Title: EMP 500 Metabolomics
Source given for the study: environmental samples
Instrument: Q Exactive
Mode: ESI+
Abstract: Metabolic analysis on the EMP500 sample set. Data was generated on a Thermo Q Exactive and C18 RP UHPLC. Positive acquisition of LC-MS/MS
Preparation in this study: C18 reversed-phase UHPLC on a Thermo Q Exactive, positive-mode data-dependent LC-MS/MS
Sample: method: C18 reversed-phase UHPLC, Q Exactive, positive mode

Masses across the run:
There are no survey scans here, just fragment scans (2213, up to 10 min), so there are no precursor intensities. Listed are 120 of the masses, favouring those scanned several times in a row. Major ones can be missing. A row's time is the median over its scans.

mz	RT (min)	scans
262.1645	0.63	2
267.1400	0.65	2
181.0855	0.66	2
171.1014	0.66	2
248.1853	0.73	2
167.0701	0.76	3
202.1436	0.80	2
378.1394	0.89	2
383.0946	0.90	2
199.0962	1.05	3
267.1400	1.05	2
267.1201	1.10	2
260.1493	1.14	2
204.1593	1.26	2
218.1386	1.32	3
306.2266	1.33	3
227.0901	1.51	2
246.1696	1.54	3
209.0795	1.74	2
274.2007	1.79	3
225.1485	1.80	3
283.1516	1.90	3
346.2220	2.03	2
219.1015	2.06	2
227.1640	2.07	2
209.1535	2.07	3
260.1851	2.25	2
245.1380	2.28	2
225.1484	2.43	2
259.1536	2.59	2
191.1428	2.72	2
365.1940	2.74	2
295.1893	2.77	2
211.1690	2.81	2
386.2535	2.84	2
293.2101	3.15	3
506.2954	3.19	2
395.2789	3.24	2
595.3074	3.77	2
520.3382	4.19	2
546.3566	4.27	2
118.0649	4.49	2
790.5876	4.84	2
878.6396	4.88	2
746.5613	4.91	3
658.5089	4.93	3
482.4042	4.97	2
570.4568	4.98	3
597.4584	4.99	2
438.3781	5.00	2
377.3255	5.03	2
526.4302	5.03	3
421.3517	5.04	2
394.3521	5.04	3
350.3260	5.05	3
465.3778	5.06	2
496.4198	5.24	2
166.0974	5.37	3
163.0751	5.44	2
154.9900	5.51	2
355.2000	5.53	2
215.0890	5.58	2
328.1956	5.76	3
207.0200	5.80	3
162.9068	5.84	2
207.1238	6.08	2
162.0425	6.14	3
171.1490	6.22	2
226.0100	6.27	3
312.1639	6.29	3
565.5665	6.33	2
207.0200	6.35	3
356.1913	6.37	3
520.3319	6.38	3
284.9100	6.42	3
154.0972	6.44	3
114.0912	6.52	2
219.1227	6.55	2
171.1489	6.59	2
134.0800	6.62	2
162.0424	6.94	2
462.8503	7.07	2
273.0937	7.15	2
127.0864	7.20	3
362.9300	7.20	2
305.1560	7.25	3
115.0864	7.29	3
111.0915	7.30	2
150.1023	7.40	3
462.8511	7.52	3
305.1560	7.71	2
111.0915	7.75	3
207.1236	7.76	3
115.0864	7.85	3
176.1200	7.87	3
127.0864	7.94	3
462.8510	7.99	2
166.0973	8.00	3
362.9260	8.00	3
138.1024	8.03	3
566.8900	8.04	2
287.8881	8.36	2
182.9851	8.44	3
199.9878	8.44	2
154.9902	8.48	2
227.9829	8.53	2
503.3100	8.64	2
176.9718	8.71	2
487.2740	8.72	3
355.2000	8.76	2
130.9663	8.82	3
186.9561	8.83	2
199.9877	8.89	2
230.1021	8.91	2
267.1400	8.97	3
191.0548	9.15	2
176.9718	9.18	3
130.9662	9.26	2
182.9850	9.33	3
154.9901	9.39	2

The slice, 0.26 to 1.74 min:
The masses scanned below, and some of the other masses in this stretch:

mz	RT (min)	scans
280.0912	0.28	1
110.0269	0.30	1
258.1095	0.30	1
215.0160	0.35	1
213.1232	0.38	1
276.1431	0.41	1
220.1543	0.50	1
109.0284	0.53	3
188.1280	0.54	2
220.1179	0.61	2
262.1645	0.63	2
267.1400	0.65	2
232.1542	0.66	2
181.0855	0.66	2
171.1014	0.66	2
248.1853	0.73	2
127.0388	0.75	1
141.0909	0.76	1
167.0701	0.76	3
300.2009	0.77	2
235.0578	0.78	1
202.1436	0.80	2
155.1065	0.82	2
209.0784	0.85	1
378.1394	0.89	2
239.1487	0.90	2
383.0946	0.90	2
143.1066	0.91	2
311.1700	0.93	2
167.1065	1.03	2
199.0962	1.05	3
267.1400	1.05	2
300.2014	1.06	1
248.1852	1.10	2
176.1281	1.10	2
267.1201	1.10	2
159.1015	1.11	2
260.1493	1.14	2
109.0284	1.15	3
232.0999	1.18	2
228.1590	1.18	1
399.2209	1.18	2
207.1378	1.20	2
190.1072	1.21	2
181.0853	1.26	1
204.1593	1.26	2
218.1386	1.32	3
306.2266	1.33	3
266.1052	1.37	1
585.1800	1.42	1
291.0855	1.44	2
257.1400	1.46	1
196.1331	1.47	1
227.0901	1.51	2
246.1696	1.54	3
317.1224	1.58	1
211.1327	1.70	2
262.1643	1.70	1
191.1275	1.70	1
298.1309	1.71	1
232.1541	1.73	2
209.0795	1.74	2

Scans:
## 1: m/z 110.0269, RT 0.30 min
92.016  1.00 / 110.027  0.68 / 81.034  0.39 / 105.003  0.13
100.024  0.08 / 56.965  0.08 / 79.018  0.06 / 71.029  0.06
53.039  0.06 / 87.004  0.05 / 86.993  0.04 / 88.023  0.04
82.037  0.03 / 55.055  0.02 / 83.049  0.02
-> C2H8NO2S+; most likely C2H7NO2S as [M+H]+. No structure assigned. (p = 0.99).
Annotated peaks:
- 110.027 = precursor
- 92.016 = C2H6NOS+ (H2O lost)
Structure candidates for C2H7NO2S [M+H]+, most likely first:
- Hypotaurine, NCCS(=O)O (47%)
- something else (53%)

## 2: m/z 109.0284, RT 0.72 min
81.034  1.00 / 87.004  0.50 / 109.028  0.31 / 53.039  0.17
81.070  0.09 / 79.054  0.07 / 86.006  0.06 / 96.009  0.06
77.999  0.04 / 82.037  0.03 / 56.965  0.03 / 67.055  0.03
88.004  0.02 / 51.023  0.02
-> Composition C6H5O2+; not identified further. (p = 1.00).
Annotated peaks:
- 109.028 = precursor
- 81.034 = C5H5O+ (CO lost)
- 53.039 = C4H5+ (C2O2 lost)
Structure candidates, most likely first:
- 1,4-benzoquinone, O=C1C=CC(=O)C=C1 as [M+H]+ (27%)
- 5-Hydroxymethyl-2-furancarboxaldehyde, O=Cc1ccc(CO)o1 as [M+H-H2O]+ (10%)
- 1,2-Benzoquinone, O=C1C=CC=CC1=O as [M+H]+ (6%)
- something else (57%)

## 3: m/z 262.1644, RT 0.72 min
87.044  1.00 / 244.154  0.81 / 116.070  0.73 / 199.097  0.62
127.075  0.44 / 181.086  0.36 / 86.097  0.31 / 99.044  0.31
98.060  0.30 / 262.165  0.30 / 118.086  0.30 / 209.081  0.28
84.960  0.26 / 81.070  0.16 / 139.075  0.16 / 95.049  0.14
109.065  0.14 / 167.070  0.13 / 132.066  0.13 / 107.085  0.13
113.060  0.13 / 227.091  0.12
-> Composition C12H24NO5+; not identified further. (p = 0.99).
Annotated peaks:
- 262.165 = precursor
- 244.154 = C12H22NO4+ (H2O lost)
- 199.097 = C10H15O4+
- 181.086 = C10H13O3+
- 167.070 = C9H11O3+
- 139.075 = C8H11O2+
- 127.075 = C7H11O2+
- 113.060 = C6H9O2+
- 109.065 = C7H9O+
- 107.085 = C8H11+
- 99.044 = C5H7O2+
- 95.049 = C6H7O+
- 87.044 = C4H7O2+
- 81.070 = C6H9+

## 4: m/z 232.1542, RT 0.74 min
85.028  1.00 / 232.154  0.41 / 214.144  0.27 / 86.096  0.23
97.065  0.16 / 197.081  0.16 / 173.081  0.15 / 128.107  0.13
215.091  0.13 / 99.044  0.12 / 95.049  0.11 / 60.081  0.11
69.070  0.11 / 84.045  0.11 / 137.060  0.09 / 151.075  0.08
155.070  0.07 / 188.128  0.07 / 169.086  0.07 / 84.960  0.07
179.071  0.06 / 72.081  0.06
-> Level 3: CAR 4:0 | C11H21NO4 | [M+H]+. Branching and the place of the chain on the backbone are not determined.
Annotated peaks:
- 232.154 = precursor
- 214.144 = C11H20NO3+ (H2O lost)
- 188.128 = C9H18NO3+ (C2H4O lost)
- 173.081 = C8H13O4+ (C3H9N lost)
- 169.086 = C9H13O3+
- 155.070 = C8H11O3+
- 151.075 = C9H11O2+
- 137.060 = C8H9O2+
- 128.107 = C7H14NO+
- 99.044 = C5H7O2+
- 97.065 = C6H9O+
- 95.049 = C6H7O+
- 86.096 = C5H12N+
- 85.028 = C4H5O2+
- 84.045 = C4H6NO+
- 72.081 = C4H10N+
- 69.070 = C5H9+
- 60.081 = C3H10N+

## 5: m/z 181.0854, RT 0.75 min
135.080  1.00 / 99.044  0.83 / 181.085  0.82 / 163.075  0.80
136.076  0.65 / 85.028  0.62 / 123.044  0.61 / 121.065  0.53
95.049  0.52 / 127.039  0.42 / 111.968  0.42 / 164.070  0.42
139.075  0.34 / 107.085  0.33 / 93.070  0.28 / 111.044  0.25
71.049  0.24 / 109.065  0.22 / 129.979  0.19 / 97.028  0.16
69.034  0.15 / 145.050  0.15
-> Precursor ion composition C10H13O3+; no structure assigned.
Annotated peaks:
- 181.085 = precursor
- 163.075 = C10H11O2+ (H2O lost)
- 139.075 = C8H11O2+ (C2H2O lost)
- 135.080 = C9H11O+ (CH2O2 lost)
- 127.039 = C6H7O3+ (C4H6 lost)
- 123.044 = C7H7O2+ (C3H6O lost)
- 121.065 = C8H9O+ (C2H4O2 lost)
- 111.044 = C6H7O2+ (C4H6O lost)
- 109.065 = C7H9O+ (C3H4O2 lost)
- 107.085 = C8H11+ (C2H2O3 lost)
- 99.044 = C5H7O2+ (C5H6O lost)
- 97.028 = C5H5O2+ (C5H8O lost)
- 95.049 = C6H7O+ (C4H6O2 lost)
- 93.070 = C7H9+ (C3H4O3 lost)
- 85.028 = C4H5O2+ (C6H8O lost)
- 71.049 = C4H7O+
- 69.034 = C4H5O+

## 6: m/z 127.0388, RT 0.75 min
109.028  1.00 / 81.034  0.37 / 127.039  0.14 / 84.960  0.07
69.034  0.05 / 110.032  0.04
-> Composition C6H7O3+; not identified further. (p = 1.00).
Annotated peaks:
- 127.039 = precursor
- 109.028 = C6H5O2+ (H2O lost)
- 81.034 = C5H5O+ (CH2O2 lost)
- 69.034 = C4H5O+ (C2H2O2 lost)

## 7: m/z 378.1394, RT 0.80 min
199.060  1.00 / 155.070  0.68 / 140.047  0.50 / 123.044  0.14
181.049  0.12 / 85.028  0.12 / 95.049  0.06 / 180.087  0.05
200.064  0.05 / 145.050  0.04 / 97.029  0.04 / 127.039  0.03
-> [M+NH4]+ of C15H20O10: Glucosyringic acid, COc1cc(C(=O)O)cc(OC)c1OC1OC(CO)C(O)C(O)C1O, or an isomer much like it. (p = 0.94).
Annotated peaks:
- 199.060 = C9H11O5+
- 181.049 = C9H9O4+
- 180.087 = C6H14NO5+
- 155.070 = C8H11O3+
- 145.050 = C6H9O4+
- 140.047 = C7H8O3+•
- 123.044 = C7H7O2+
- 95.049 = C6H7O+
- 85.028 = C4H5O2+
Structure candidates for C15H20O10 [M+NH4]+, most likely first:
- Glucosyringic acid, COc1cc(C(=O)O)cc(OC)c1OC1OC(CO)C(O)C(O)C1O (40%)
- Benzoic acid + 1O, 2MeO, O-Hex, COc1cc(C(=O)OC2OC(CO)C(O)C(O)C2O)cc(OC)c1O (12%)
- something else (48%)

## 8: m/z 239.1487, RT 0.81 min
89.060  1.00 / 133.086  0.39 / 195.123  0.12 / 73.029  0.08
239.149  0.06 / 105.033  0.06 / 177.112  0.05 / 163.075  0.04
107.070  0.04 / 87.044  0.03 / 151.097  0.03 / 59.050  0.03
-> Composition C10H23O6+; not identified further. (p = 1.00).
Annotated peaks:
- 239.149 = precursor
- 195.123 = C8H19O5+ (C2H4O lost)
- 177.112 = C8H17O4+ (C2H6O2 lost)
- 133.086 = C6H13O3+
- 105.033 = C7H5O+
- 89.060 = C4H9O2+
- 73.029 = C3H5O2+

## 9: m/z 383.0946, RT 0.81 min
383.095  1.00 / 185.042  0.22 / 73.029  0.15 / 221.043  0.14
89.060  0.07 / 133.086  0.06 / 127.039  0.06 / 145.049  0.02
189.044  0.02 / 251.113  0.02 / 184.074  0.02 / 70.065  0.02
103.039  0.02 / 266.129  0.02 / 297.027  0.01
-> Appears at about the same time as scan 7, and the two masses fit one molecule, C15H20O10, as [M+NH4]+ there and [M+Na]+ here. That would make the ion C15H20NaO10+.
Annotated peaks:
- 383.095 = precursor
- 221.043 = C9H10NaO5+
- 185.042 = C6H10NaO5+
- 145.049 = C6H9O4+
- 133.086 = C6H13O3+
- 127.039 = C6H7O3+
- 103.039 = C4H7O3+
- 89.060 = C4H9O2+
- 73.029 = C3H5O2+
Structure candidates for C15H20O10 [M+Na]+, most likely first:
- Benzoic acid + 1O, 2MeO, O-Hex, COc1cc(C(=O)OC2OC(CO)C(O)C(O)C2O)cc(OC)c1O (4%)
- Glucosyringic acid, COc1cc(C(=O)O)cc(OC)c1OC1OC(CO)C(O)C(O)C1O (4%)
- COc1cc(C(=O)OC2OC(CO)C(O)C(O)C2O)cc(O)c1OC (3%)
- something else (89%)

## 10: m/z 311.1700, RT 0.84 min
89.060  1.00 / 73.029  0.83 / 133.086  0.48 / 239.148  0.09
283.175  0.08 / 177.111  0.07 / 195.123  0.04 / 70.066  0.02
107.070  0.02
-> C13H27O8+; most likely C13H26O8 as [M+H]+. No structure assigned. (p = 0.98).
Annotated peaks:
- 283.175 = C12H27O7+ (CO lost)
- 239.148 = C10H23O6+ (C3H4O2 lost)
- 133.086 = C6H13O3+
- 89.060 = C4H9O2+
- 73.029 = C3H5O2+
Structure candidates for C13H26O8 [M+H]+, most likely first:
- O=COCCOCCOCCOCCOCCOCCO (58%)
- O=C(O)CCOCCOCCOCCOCCOCCO (3%)
- something else (39%)

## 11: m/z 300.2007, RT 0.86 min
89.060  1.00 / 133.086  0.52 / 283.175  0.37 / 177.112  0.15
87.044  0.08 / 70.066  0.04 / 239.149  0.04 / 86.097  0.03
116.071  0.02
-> [M+NH4]+ of C12H26O7: Hexaethylene glycol, OCCOCCOCCOCCOCCOCCO. (p = 0.94).
Annotated peaks:
- 283.175 = C12H27O7+ (NH3 lost)
- 239.149 = C10H23O6+ (piece *OCCOCCOCCOCCOCCO)
- 133.086 = C6H13O3+ (piece *CCOCCOCCO)
- 89.060 = C4H9O2+ (piece *CCOCCO)
- 87.044 = C4H7O2+
Structure candidates for C12H26O7 [M+NH4]+, most likely first:
- Hexaethylene glycol, OCCOCCOCCOCCOCCOCCO (94%)
- something else (6%)

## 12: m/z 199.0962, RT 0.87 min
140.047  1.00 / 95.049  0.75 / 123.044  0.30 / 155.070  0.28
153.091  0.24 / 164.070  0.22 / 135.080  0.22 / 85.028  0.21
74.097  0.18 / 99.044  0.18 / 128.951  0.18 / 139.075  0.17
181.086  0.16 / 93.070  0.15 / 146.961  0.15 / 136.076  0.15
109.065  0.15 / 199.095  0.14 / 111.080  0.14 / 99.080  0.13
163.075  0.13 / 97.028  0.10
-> C10H15O4+; most likely C10H14O4 as [M+H]+. No structure assigned. (p = 0.93).
Annotated peaks:
- 199.095 = precursor
- 181.086 = C10H13O3+ (H2O lost)
- 163.075 = C10H11O2+ (2 H2O lost)
- 155.070 = C8H11O3+ (C2H4O lost)
- 153.091 = C9H13O2+ (CH2O2 lost)
- 140.047 = C7H8O3+•
- 139.075 = C8H11O2+ (C2H4O2 lost)
- 135.080 = C9H11O+ (CH2O2 + H2O lost)
- 123.044 = C7H7O2+ (C3H8O2 lost)
- 111.080 = C7H11O+ (C3H4O3 lost)
- 109.065 = C7H9O+ (C3H6O3 lost)
- 99.080 = C6H11O+
- 99.044 = C5H7O2+
- 97.028 = C5H5O2+
- 95.049 = C6H7O+
- 93.070 = C7H9+
- 85.028 = C4H5O2+

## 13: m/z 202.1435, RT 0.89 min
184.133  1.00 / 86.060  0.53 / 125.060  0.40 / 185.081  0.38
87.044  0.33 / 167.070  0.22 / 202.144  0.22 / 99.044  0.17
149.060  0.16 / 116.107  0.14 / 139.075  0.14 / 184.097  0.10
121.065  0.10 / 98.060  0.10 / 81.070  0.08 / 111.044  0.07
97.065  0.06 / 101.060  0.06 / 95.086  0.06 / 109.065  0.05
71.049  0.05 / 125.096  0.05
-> C10H20NO3+; most likely C10H19NO3 as [M+H]+. No structure assigned. (p = 0.92).
Annotated peaks:
- 202.144 = precursor
- 184.133 = C10H18NO2+ (H2O lost)
- 139.075 = C8H11O2+
- 125.096 = C8H13O+ (C2H7NO2 lost)
- 125.060 = C7H9O2+
- 121.065 = C8H9O+
- 116.107 = C6H14NO+ (C4H6O2 lost)
- 111.044 = C6H7O2+
- 109.065 = C7H9O+
- 101.060 = C5H9O2+
- 99.044 = C5H7O2+
- 98.060 = C5H8NO+
- 97.065 = C6H9O+
- 95.086 = C7H11+
- 87.044 = C4H7O2+
- 86.060 = C4H8NO+
- 81.070 = C6H9+
- 71.049 = C4H7O+

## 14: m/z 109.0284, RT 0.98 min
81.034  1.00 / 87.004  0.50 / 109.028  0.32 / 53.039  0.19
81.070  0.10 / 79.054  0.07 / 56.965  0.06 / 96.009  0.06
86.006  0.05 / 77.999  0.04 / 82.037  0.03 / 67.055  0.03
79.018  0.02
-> Composition C6H5O2+; not identified further. (p = 1.00).
Annotated peaks:
- 109.028 = precursor
- 81.034 = C5H5O+ (CO lost)
- 53.039 = C4H5+ (C2O2 lost)
Structure candidates, most likely first:
- 1,4-benzoquinone, O=C1C=CC(=O)C=C1 as [M+H]+ (27%)
- 5-Hydroxymethyl-2-furancarboxaldehyde, O=Cc1ccc(CO)o1 as [M+H-H2O]+ (10%)
- 1,2-Benzoquinone, O=C1C=CC=CC1=O as [M+H]+ (6%)
- something else (57%)

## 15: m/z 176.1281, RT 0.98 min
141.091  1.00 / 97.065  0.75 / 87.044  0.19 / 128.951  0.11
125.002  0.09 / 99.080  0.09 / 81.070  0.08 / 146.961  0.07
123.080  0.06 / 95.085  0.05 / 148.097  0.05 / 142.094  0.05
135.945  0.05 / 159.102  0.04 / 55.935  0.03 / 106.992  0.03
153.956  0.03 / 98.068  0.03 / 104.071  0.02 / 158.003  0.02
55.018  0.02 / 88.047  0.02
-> C8H18NO3+; most likely C8H14O3 as [M+NH4]+. No structure assigned. (p = 0.96).
Annotated peaks:
- 159.102 = C8H15O3+ (NH3 lost)
- 141.091 = C8H13O2+ (H2O + NH3 lost)
- 123.080 = C8H11O+ (2 H2O + NH3 lost)
- 99.080 = C6H11O+ (C2H7NO2 lost)
- 97.065 = C6H9O+
- 95.085 = C7H11+
- 87.044 = C4H7O2+ (C4H11NO lost)
- 81.070 = C6H9+
Structure candidates for C8H14O3 [M+NH4]+, most likely first:
- 5-ethyl-5-[(1R)-1-hydroxyethyl]oxolan-2-one, CCC1(C(C)O)CCC(=O)O1 (5%)
- 4-ethyl-5-oxohexanoic acid, CCC(CCC(=O)O)C(C)=O (5%)
- 6-(1-hydroxyethyl)-5-methyloxan-2-one, CC(O)C1OC(=O)CCC1C (4%)
- something else (86%)

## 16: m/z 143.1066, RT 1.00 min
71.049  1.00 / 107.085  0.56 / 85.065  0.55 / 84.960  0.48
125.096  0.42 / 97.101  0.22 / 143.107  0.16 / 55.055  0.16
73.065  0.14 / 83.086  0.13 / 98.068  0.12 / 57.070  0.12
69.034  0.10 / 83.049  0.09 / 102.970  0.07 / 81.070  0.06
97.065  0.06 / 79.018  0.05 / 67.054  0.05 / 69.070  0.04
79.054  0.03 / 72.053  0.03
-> Composition C8H15O2+; not identified further. (p = 1.00).
Annotated peaks:
- 143.107 = precursor
- 125.096 = C8H13O+ (H2O lost)
- 107.085 = C8H11+ (2 H2O lost)
- 97.101 = C7H13+ (CH2O2 lost)
- 97.065 = C6H9O+ (C2H6O lost)
- 85.065 = C5H9O+ (C3H6O lost)
- 83.086 = C6H11+ (C2H4O2 lost)
- 83.049 = C5H7O+ (C3H8O lost)
- 81.070 = C6H9+ (C2H6O2 lost)
- 73.065 = C4H9O+ (C4H6O lost)
- 71.049 = C4H7O+ (C4H8O lost)
- 69.034 = C4H5O+ (C4H10O lost)
- 67.054 = C5H7+ (C3H8O2 lost)
- 57.070 = C4H9+ (C4H6O2 lost)
- 55.055 = C4H7+ (C4H8O2 lost)

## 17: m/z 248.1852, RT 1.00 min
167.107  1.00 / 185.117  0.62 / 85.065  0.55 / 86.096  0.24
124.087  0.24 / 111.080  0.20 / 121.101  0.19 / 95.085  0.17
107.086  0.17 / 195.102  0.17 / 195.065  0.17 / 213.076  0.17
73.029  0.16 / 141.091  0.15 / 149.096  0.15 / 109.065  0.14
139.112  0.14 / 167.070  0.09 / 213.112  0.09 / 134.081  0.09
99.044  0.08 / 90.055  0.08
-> Composition C12H26NO4+; not identified further. (p = 0.99).
Annotated peaks:
- 185.117 = C10H17O3+
- 167.107 = C10H15O2+
- 149.096 = C10H13O+
- 139.112 = C9H15O+
- 121.101 = C9H13+
- 111.080 = C7H11O+
- 109.065 = C7H9O+
- 107.086 = C8H11+
- 99.044 = C5H7O2+
- 95.085 = C7H11+
- 85.065 = C5H9O+
- 73.029 = C3H5O2+

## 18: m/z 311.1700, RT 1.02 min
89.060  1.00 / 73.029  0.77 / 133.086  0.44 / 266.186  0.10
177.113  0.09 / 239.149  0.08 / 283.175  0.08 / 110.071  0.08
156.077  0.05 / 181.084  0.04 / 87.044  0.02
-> C13H27O8+; most likely C13H26O8 as [M+H]+. No structure assigned. (p = 0.97).
Annotated peaks:
- 283.175 = C12H27O7+ (CO lost)
- 239.149 = C10H23O6+ (C3H4O2 lost)
- 177.113 = C8H17O4+
- 133.086 = C6H13O3+
- 89.060 = C4H9O2+
- 73.029 = C3H5O2+
Structure candidates for C13H26O8 [M+H]+, most likely first:
- O=COCCOCCOCCOCCOCCOCCO (58%)
- O=C(O)CCOCCOCCOCCOCCOCCO (3%)
- something else (39%)

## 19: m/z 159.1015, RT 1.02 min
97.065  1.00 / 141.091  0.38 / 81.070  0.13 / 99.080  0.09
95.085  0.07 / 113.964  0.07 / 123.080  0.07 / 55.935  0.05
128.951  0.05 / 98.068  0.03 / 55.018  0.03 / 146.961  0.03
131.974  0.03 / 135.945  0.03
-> Elutes with scan 15, and together they fit one molecule, C8H14O3, as [M+NH4]+ there and [M+H]+ here. The ion is then C8H15O3+.
Annotated peaks:
- 141.091 = C8H13O2+ (H2O lost)
- 123.080 = C8H11O+ (2 H2O lost)
- 99.080 = C6H11O+ (C2H4O2 lost)
- 97.065 = C6H9O+ (C2H6O2 lost)
- 95.085 = C7H11+ (CH2O2 + H2O lost)
- 81.070 = C6H9+ (C2H6O3 lost)

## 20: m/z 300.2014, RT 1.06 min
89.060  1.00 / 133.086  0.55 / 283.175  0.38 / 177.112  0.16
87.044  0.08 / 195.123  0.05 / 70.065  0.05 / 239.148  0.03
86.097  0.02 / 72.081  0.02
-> [M+NH4]+ of C12H26O7: Hexaethylene glycol, OCCOCCOCCOCCOCCOCCO. (p = 0.94).
Annotated peaks:
- 283.175 = C12H27O7+ (NH3 lost)
- 195.123 = C8H19O5+ (piece *OCCOCCOCCOCCO)
- 133.086 = C6H13O3+ (piece *CCOCCOCCO)
- 89.060 = C4H9O2+ (piece *CCOCCO)
- 87.044 = C4H7O2+
Structure candidates for C12H26O7 [M+NH4]+, most likely first:
- Hexaethylene glycol, OCCOCCOCCOCCOCCOCCO (94%)
- something else (6%)

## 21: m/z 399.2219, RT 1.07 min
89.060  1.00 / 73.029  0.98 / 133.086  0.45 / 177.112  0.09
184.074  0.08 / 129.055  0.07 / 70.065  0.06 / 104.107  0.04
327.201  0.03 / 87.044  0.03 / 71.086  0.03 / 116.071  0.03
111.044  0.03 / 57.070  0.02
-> C17H35O10+; most likely C17H34O10 as [M+H]+. No structure assigned. (p = 0.92).
Annotated peaks:
- 177.112 = C8H17O4+
- 133.086 = C6H13O3+
- 129.055 = C6H9O3+
- 89.060 = C4H9O2+
- 73.029 = C3H5O2+
Structure candidates for C17H34O10 [M+H]+, most likely first:
- O=COCCOCCOCCOCCOCCOCCOCCOCCO (in silico) (17%)
- O=C(O)CCOCCOCCOCCOCCOCCOCCOCCO (15%)
- something else (68%)

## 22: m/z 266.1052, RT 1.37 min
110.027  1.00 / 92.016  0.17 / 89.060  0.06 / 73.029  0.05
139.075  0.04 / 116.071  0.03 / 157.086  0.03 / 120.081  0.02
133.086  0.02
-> Best ion formula, uncertain: C10H20NO5S+. (p = 0.61).
Annotated peaks:
- 139.075 = C8H11O2+
- 110.027 = C2H8NO2S+
- 92.016 = C2H6NOS+
- 89.060 = C4H9O2+
- 73.029 = C3H5O2+

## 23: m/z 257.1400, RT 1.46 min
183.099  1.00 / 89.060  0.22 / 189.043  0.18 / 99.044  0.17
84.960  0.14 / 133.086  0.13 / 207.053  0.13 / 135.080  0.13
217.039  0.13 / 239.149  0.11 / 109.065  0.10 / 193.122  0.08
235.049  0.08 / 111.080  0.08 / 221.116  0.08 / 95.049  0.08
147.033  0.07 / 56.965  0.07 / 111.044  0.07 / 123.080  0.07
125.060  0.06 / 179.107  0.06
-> By mass alone: 135.080 C9H11O+, 133.086 C6H13O3+, 125.060 C7H9O2+, 123.080 C8H11O+, 111.080 C7H11O+, 111.044 C6H7O2+, 109.065 C7H9O+, 99.044 C5H7O2+, 95.049 C6H7O+, 89.060 C4H9O2+. Formula: undetermined. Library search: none.

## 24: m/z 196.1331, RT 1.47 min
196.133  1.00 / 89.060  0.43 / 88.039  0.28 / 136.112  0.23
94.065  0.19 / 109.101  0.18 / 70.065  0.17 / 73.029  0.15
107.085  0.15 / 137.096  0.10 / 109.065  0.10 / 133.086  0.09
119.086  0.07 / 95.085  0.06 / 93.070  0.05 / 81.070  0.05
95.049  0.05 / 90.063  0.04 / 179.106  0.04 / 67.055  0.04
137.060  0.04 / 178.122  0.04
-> Best ion formula, uncertain: C11H18NO2+. (p = 0.84).
Annotated peaks:
- 196.133 = precursor
- 179.106 = C11H15O2+ (NH3 lost)
- 178.122 = C11H16NO+ (H2O lost)
- 137.096 = C9H13O+ (C2H5NO lost)
- 137.060 = C8H9O2+ (C3H9N lost)
- 136.112 = C9H14N+ (C2H4O2 lost)
- 119.086 = C9H11+ (C2H7NO2 lost)
- 109.101 = C8H13+ (C3H5NO2 lost)
- 109.065 = C7H9O+ (C4H9NO lost)
- 107.085 = C8H11+ (C3H7NO2 lost)
- 95.085 = C7H11+
- 95.049 = C6H7O+
- 94.065 = C6H8N+
- 93.070 = C7H9+
- 88.039 = C3H6NO2+
- 81.070 = C6H9+
- 73.029 = C3H5O2+
- 70.065 = C4H8N+
- 67.055 = C5H7+

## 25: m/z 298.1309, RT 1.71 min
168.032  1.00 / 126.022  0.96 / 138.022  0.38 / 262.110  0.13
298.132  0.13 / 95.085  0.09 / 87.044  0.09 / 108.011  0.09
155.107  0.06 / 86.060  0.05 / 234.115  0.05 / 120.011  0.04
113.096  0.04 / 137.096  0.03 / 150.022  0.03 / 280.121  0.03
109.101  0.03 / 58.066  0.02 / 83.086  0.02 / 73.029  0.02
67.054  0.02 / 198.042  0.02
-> C11H24NO6S+; most likely C11H23NO6S as [M+H]+. No structure assigned. (p = 0.82).
Annotated peaks:
- 298.132 = precursor
- 262.110 = C11H20NO4S+ (2 H2O lost)
- 234.115 = C10H20NO3S+ (CH2O2 + H2O lost)
- 168.032 = C4H10NO4S+
- 155.107 = C9H15O2+
- 138.022 = C3H8NO3S+
- 126.022 = C2H8NO3S+
- 108.011 = C2H6NO2S+
- 95.085 = C7H11+
- 87.044 = C4H7O2+
- 86.060 = C4H8NO+

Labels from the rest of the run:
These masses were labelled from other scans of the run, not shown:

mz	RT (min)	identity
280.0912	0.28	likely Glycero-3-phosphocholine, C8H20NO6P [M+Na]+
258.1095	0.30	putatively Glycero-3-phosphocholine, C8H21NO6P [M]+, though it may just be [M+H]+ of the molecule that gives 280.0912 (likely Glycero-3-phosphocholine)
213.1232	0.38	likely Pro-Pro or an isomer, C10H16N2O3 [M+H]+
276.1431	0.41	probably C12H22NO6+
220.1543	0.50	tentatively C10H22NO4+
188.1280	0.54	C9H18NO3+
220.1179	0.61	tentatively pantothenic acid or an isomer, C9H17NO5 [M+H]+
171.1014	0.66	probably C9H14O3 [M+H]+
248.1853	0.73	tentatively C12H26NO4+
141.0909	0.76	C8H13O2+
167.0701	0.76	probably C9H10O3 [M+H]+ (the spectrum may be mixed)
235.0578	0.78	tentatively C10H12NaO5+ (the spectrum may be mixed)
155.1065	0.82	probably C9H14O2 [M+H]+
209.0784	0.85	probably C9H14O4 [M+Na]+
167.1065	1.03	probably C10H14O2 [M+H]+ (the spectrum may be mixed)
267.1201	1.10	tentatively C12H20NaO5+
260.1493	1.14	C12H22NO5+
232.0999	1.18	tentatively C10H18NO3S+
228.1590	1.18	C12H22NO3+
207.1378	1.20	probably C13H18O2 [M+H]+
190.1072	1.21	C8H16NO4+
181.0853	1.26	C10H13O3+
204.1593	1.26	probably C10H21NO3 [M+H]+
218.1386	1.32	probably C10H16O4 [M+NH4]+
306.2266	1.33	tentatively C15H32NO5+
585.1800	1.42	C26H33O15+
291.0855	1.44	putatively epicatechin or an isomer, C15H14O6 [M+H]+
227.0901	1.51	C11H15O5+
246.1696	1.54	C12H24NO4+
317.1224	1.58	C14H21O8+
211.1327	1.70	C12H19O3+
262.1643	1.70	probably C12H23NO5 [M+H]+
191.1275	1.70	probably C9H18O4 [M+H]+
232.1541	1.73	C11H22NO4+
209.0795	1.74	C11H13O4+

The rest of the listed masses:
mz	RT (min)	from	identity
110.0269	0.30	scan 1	probably C2H7NO2S [M+H]+
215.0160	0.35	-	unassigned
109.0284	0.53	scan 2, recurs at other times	C6H5O2+ (perhaps background, or a peak's tail)
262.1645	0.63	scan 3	C12H24NO5+
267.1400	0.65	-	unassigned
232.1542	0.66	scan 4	CAR 4:0, C11H21NO4 [M+H]+
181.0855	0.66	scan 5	C10H13O3+
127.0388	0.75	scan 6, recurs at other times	C6H7O3+ (perhaps background, or a peak's tail)
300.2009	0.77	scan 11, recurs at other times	Hexaethylene glycol, C12H26O7 [M+NH4]+, usually a lab contaminant (perhaps background, or a peak's tail)
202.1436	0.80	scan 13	probably C10H19NO3 [M+H]+
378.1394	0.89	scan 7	Glucosyringic acid or an isomer, C15H20O10 [M+NH4]+
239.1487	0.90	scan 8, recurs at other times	C10H23O6+ (perhaps background, or a peak's tail)
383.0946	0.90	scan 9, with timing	probably [M+Na]+ of the molecule that gives 378.1394 (Glucosyringic acid or an isomer)
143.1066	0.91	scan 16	C8H15O2+
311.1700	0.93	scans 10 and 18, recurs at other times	probably C13H26O8 [M+H]+ (perhaps background, or a peak's tail)
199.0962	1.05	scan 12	probably C10H14O4 [M+H]+
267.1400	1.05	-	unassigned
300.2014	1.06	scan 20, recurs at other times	Hexaethylene glycol, C12H26O7 [M+NH4]+, usually a lab contaminant (perhaps background, or a peak's tail)
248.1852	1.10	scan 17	C12H26NO4+
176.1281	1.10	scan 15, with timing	probably [M+NH4]+ of the molecule that gives 159.1015 (C8H14O3)
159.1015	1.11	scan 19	probably C8H14O3 [M+H]+
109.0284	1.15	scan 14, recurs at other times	C6H5O2+ (perhaps background, or a peak's tail)
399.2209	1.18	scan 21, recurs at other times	probably C17H34O10 [M+H]+ (perhaps background, or a peak's tail)
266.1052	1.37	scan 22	tentatively C10H20NO5S+
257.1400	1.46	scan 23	unassigned
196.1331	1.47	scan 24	tentatively C11H18NO2+
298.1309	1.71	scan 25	probably C11H23NO6S [M+H]+

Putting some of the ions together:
- At 0.89 min, 2 masses probably come from one molecule, Glucosyringic acid or an isomer (C15H20O10): 378.1394 [M+NH4]+ and 383.0946 [M+Na]+.
- At 1.11 min, 2 masses probably come from one molecule, C8H14O3: 159.1015 [M+H]+ and 176.1281 [M+NH4]+.